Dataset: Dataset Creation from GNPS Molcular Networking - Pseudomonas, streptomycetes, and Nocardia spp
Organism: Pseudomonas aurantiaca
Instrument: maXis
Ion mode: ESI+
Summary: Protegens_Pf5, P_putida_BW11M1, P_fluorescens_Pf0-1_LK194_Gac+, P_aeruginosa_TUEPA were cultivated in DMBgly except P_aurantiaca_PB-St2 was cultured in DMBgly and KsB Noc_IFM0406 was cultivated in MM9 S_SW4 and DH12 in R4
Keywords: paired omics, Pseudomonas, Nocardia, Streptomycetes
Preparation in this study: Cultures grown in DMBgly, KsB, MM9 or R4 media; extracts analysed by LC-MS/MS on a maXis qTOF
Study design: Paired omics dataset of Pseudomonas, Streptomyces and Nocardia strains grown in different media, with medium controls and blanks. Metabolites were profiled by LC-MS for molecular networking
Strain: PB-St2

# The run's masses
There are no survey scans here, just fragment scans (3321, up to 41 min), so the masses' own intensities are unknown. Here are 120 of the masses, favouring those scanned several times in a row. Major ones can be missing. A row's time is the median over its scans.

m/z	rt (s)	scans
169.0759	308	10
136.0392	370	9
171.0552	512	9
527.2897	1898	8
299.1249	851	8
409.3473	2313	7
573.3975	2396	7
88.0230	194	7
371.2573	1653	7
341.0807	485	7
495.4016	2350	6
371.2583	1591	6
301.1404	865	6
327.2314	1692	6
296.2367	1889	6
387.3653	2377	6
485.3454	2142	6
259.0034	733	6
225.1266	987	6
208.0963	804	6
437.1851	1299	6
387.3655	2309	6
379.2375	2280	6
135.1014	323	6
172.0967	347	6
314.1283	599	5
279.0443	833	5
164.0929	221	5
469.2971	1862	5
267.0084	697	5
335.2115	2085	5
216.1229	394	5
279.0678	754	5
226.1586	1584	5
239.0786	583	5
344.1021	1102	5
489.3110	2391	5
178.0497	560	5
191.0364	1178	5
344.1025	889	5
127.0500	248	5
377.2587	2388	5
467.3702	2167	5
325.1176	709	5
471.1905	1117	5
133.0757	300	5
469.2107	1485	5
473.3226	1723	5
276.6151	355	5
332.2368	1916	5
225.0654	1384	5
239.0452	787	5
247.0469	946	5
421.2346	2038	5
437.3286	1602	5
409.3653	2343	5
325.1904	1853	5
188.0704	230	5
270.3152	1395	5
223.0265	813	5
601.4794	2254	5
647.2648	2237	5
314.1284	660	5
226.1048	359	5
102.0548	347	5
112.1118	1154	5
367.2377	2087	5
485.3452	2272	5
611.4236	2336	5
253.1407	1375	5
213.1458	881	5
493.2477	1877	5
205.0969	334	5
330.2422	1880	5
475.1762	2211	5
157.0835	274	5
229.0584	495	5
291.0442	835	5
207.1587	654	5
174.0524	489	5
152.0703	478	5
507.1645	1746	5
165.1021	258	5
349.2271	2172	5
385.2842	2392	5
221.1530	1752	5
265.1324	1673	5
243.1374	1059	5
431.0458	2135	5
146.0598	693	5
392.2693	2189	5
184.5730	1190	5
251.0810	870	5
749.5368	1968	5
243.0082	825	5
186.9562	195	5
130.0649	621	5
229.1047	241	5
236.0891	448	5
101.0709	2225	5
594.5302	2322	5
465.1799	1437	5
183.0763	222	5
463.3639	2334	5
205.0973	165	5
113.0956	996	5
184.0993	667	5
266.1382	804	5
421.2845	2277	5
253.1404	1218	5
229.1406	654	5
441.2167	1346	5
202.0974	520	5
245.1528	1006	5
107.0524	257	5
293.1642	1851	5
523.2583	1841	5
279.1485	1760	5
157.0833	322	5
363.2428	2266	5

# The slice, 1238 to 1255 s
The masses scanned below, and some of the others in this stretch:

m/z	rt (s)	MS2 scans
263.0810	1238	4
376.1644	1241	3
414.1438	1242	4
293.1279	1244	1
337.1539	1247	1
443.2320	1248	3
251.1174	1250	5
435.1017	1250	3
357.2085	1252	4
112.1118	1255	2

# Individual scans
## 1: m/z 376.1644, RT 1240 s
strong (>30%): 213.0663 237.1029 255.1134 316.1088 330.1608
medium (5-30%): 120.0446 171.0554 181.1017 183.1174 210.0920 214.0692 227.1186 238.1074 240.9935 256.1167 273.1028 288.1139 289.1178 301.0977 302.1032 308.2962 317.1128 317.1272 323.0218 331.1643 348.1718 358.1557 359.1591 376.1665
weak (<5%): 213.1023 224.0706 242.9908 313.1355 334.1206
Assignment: Likely formula C22H21N3O3 ([M+H]+, ion C22H22N3O3+). Estimated probability 0.95.
Peaks:
  m/z 120.0446 C7H6NO+
  m/z 171.0554 C10H7N2O+
  m/z 181.1017 C14H13+
  m/z 183.1174 C14H15+
  m/z 210.0920 C14H12NO+
  m/z 213.0663 C12H9N2O2+
  m/z 213.1023 C13H13N2O+
  m/z 224.0706 C14H10NO2+
  m/z 227.1186 C14H15N2O+
  m/z 237.1029 C15H13N2O+
  m/z 255.1134 C15H15N2O2+
  m/z 273.1028 C18H13N2O+
  m/z 288.1139 C18H14N3O+
  m/z 301.0977 C19H13N2O2+
  m/z 313.1355 C21H17N2O+
  m/z 316.1088 C19H14N3O2+
  m/z 317.1272 C20H17N2O2+
  m/z 330.1608 C21H20N3O+
  m/z 334.1206 C19H16N3O3+
  m/z 348.1718 C21H22N3O2+
  m/z 358.1557 C22H20N3O2+
  m/z 376.1665 C22H22N3O3+ precursor

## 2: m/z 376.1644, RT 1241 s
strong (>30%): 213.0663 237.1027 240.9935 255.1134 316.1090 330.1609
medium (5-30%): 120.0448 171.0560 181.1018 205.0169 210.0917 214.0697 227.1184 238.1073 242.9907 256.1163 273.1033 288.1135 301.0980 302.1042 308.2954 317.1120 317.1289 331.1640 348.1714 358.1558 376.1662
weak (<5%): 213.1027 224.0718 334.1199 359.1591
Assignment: Likely formula C22H21N3O3 ([M+H]+, ion C22H22N3O3+). Estimated probability 0.95.
Peaks:
  m/z 120.0448 C7H6NO+
  m/z 171.0560 C10H7N2O+
  m/z 181.1018 C14H13+
  m/z 210.0917 C14H12NO+
  m/z 213.0663 C12H9N2O2+
  m/z 213.1027 C13H13N2O+
  m/z 224.0718 C14H10NO2+
  m/z 227.1184 C14H15N2O+
  m/z 237.1027 C15H13N2O+
  m/z 255.1134 C15H15N2O2+
  m/z 273.1033 C18H13N2O+
  m/z 288.1135 C18H14N3O+
  m/z 301.0980 C19H13N2O2+
  m/z 316.1090 C19H14N3O2+
  m/z 317.1289 C20H17N2O2+
  m/z 330.1609 C21H20N3O+
  m/z 334.1199 C19H16N3O3+
  m/z 348.1714 C21H22N3O2+
  m/z 358.1558 C22H20N3O2+
  m/z 376.1662 C22H22N3O3+ precursor

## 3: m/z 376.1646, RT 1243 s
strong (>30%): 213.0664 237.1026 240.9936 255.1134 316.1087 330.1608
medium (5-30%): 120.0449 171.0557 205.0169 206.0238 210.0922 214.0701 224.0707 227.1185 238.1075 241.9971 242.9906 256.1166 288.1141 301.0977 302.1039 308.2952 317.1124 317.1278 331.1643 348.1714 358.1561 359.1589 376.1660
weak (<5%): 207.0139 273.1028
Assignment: Likely formula C22H21N3O3 ([M+H]+, ion C22H22N3O3+). Estimated probability 0.95.
Peaks:
  m/z 120.0449 C7H6NO+
  m/z 171.0557 C10H7N2O+
  m/z 210.0922 C14H12NO+
  m/z 213.0664 C12H9N2O2+
  m/z 224.0707 C14H10NO2+
  m/z 227.1185 C14H15N2O+
  m/z 237.1026 C15H13N2O+
  m/z 255.1134 C15H15N2O2+
  m/z 273.1028 C18H13N2O+
  m/z 288.1141 C18H14N3O+
  m/z 301.0977 C19H13N2O2+
  m/z 302.1039 C19H14N2O2+•
  m/z 316.1087 C19H14N3O2+
  m/z 317.1278 C20H17N2O2+
  m/z 330.1608 C21H20N3O+
  m/z 348.1714 C21H22N3O2+
  m/z 358.1561 C22H20N3O2+
  m/z 376.1660 C22H22N3O3+ precursor

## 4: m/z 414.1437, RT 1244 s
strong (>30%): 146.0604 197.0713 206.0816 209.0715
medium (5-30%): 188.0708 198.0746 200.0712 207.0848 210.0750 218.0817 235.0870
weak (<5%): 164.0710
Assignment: Ion formula probably C24H20N3O4+. Estimated probability 0.65.
Peaks:
  m/z 146.0604 C9H8NO+
  m/z 164.0710 C9H10NO2+
  m/z 188.0708 C11H10NO2+
  m/z 197.0713 C12H9N2O+
  m/z 200.0712 C12H10NO2+
  m/z 206.0816 C11H12NO3+
  m/z 209.0715 C13H9N2O+
  m/z 218.0817 C12H12NO3+
  m/z 235.0870 C15H11N2O+

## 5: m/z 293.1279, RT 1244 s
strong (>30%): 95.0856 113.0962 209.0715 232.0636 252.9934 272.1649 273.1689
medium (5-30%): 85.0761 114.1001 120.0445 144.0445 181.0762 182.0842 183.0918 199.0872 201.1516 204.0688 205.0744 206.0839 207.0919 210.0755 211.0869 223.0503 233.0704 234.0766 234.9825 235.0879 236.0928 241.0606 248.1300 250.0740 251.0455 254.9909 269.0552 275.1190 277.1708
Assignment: Ion formula probably C18H17N2O2+. Estimated probability 0.60.
Peaks:
  m/z 85.0761 C4H9N2+
  m/z 95.0856 C7H11+
  m/z 120.0445 C7H6NO+
  m/z 144.0445 C9H6NO+
  m/z 181.0762 C12H9N2+
  m/z 183.0918 C12H11N2+
  m/z 199.0872 C12H11N2O+
  m/z 204.0688 C14H8N2+•
  m/z 207.0919 C14H11N2+
  m/z 209.0715 C13H9N2O+
  m/z 211.0869 C13H11N2O+
  m/z 223.0503 C13H7N2O2+
  m/z 232.0636 C15H8N2O+•
  m/z 233.0704 C15H9N2O+
  m/z 235.0879 C15H11N2O+
  m/z 250.0740 C15H10N2O2+•
  m/z 275.1190 C18H15N2O+
Possible structures for C18H16N2O2 [M+H]+ (probability):
  Endophenazine A, CC(C)=CCc1cccc2nc3cccc(C(=O)O)c3nc12 (29%)
  6-(3-Methyl-2-butenyl)-1-phenazinecarboxylic acid, CC(C)=CCc1cccc2nc3c(C(=O)O)cccc3nc12 (11%)
  something else (60%)

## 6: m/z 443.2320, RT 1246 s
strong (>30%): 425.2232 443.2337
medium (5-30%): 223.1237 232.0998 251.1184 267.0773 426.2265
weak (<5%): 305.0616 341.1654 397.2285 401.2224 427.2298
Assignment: Ion formula C28H31N2O3+; adduct and structure open. Estimated probability 1.00.
Peaks:
  m/z 223.1237 C15H15N2+
  m/z 251.1184 C16H15N2O+
  m/z 267.0773 C15H11N2O3+
  m/z 341.1654 C23H21N2O+
  m/z 397.2285 C27H29N2O+
  m/z 401.2224 C26H29N2O2+
  m/z 425.2232 C28H29N2O2+
  m/z 443.2337 C28H31N2O3+ precursor

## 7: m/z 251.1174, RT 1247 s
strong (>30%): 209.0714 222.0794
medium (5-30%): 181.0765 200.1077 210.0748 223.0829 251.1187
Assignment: Likely formula C16H14N2O ([M+H]+, ion C16H15N2O+). Estimated probability 0.73.
Peaks:
  m/z 181.0765 C12H9N2+
  m/z 209.0714 C13H9N2O+
  m/z 222.0794 C14H10N2O+•
  m/z 251.1187 C16H15N2O+ precursor

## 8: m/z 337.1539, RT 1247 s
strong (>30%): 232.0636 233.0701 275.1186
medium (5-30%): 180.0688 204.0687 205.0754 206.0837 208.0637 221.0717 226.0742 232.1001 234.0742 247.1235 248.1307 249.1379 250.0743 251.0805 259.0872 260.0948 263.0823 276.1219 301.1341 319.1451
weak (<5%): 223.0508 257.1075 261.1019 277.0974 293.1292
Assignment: Likely formula C20H20N2O3 ([M+H]+, ion C20H21N2O3+). Estimated probability 0.91.
Peaks:
  m/z 204.0687 C14H8N2+•
  m/z 205.0754 C14H9N2+
  m/z 208.0637 C13H8N2O+•
  m/z 221.0717 C14H9N2O+
  m/z 223.0508 C13H7N2O2+
  m/z 226.0742 C13H10N2O2+•
  m/z 232.0636 C15H8N2O+•
  m/z 233.0701 C15H9N2O+
  m/z 247.1235 C17H15N2+
  m/z 248.1307 C17H16N2+•
  m/z 249.1379 C17H17N2+
  m/z 250.0743 C15H10N2O2+•
  m/z 257.1075 C18H13N2+
  m/z 259.0872 C17H11N2O+
  m/z 261.1019 C17H13N2O+
  m/z 263.0823 C16H11N2O2+
  m/z 275.1186 C18H15N2O+
  m/z 277.0974 C17H13N2O2+
  m/z 293.1292 C18H17N2O2+
  m/z 301.1341 C20H17N2O+
  m/z 319.1451 C20H19N2O2+

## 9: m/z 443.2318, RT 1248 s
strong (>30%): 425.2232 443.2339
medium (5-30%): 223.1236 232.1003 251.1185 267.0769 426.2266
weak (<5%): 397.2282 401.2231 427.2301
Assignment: Ion formula C28H31N2O3+; adduct and structure open. Estimated probability 1.00.
Peaks:
  m/z 223.1236 C15H15N2+
  m/z 232.1003 C16H12N2+•
  m/z 251.1185 C16H15N2O+
  m/z 267.0769 C15H11N2O3+
  m/z 397.2282 C27H29N2O+
  m/z 401.2231 C26H29N2O2+
  m/z 425.2232 C28H29N2O2+
  m/z 443.2339 C28H31N2O3+ precursor

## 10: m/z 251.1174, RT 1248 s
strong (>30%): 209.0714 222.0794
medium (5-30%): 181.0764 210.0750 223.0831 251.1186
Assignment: Likely formula C16H14N2O ([M+H]+, ion C16H15N2O+). Estimated probability 0.73.
Peaks:
  m/z 181.0764 C12H9N2+
  m/z 209.0714 C13H9N2O+
  m/z 222.0794 C14H10N2O+•
  m/z 251.1186 C16H15N2O+ precursor

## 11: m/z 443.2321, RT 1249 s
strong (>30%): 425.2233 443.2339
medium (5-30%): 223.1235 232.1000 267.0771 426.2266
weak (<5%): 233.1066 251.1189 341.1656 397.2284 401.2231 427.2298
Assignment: Ion formula C28H31N2O3+; adduct and structure open. Estimated probability 1.00.
Peaks:
  m/z 223.1235 C15H15N2+
  m/z 232.1000 C16H12N2+•
  m/z 233.1066 C16H13N2+
  m/z 251.1189 C16H15N2O+
  m/z 267.0771 C15H11N2O3+
  m/z 341.1656 C23H21N2O+
  m/z 397.2284 C27H29N2O+
  m/z 401.2231 C26H29N2O2+
  m/z 425.2233 C28H29N2O2+
  m/z 443.2339 C28H31N2O3+ precursor

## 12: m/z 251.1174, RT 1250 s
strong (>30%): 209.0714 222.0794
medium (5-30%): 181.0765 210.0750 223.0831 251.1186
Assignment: Likely formula C16H14N2O ([M+H]+, ion C16H15N2O+). Estimated probability 0.73.
Peaks:
  m/z 181.0765 C12H9N2+
  m/z 209.0714 C13H9N2O+
  m/z 222.0794 C14H10N2O+•
  m/z 251.1186 C16H15N2O+ precursor

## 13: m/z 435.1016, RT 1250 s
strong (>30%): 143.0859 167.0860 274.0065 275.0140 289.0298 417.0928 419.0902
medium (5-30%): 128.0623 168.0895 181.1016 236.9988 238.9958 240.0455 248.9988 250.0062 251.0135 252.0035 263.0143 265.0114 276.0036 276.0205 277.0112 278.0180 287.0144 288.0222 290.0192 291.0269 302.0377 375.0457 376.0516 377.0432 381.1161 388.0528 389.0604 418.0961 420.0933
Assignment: Likely formula C25H20Cl2N2O ([M+H]+, ion C25H21Cl2N2O+). Estimated probability 0.78.
Peaks:
  m/z 143.0859 C11H11+
  m/z 167.0860 C13H11+
  m/z 181.1016 C14H13+
  m/z 236.9988 C11H7Cl2N2+
  m/z 248.9988 C12H7Cl2N2+
  m/z 251.0135 C12H9Cl2N2+
  m/z 263.0143 C13H9Cl2N2+
  m/z 275.0140 C14H9Cl2N2+
  m/z 287.0144 C15H9Cl2N2+
  m/z 289.0298 C15H11Cl2N2+
  m/z 302.0377 C19H9ClNO+
  m/z 375.0457 C22H13Cl2N2+
  m/z 381.1161 C25H18ClN2+
  m/z 389.0604 C23H15Cl2N2+
  m/z 417.0928 C25H19Cl2N2+

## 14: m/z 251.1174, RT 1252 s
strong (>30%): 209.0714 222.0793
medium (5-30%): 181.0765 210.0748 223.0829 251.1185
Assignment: Likely formula C16H14N2O ([M+H]+, ion C16H15N2O+). Estimated probability 0.73.
Peaks:
  m/z 181.0765 C12H9N2+
  m/z 209.0714 C13H9N2O+
  m/z 222.0793 C14H10N2O+•
  m/z 251.1185 C16H15N2O+ precursor

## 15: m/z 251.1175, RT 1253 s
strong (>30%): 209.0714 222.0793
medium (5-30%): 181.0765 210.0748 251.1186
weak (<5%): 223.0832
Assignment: Likely formula C16H14N2O ([M+H]+, ion C16H15N2O+). Estimated probability 0.73.
Peaks:
  m/z 181.0765 C12H9N2+
  m/z 209.0714 C13H9N2O+
  m/z 222.0793 C14H10N2O+•
  m/z 251.1186 C16H15N2O+ precursor

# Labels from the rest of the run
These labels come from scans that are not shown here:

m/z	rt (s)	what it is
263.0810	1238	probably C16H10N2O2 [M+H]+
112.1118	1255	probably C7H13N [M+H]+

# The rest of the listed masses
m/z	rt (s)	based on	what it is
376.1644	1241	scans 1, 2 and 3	probably C22H21N3O3 [M+H]+
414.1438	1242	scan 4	tentatively C24H20N3O4+
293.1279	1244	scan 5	tentatively C18H17N2O2+
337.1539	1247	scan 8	probably C20H20N2O3 [M+H]+
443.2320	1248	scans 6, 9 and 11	C28H31N2O3+
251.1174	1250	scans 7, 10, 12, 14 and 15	probably C16H14N2O [M+H]+
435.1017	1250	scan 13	probably C25H20Cl2N2O [M+H]+
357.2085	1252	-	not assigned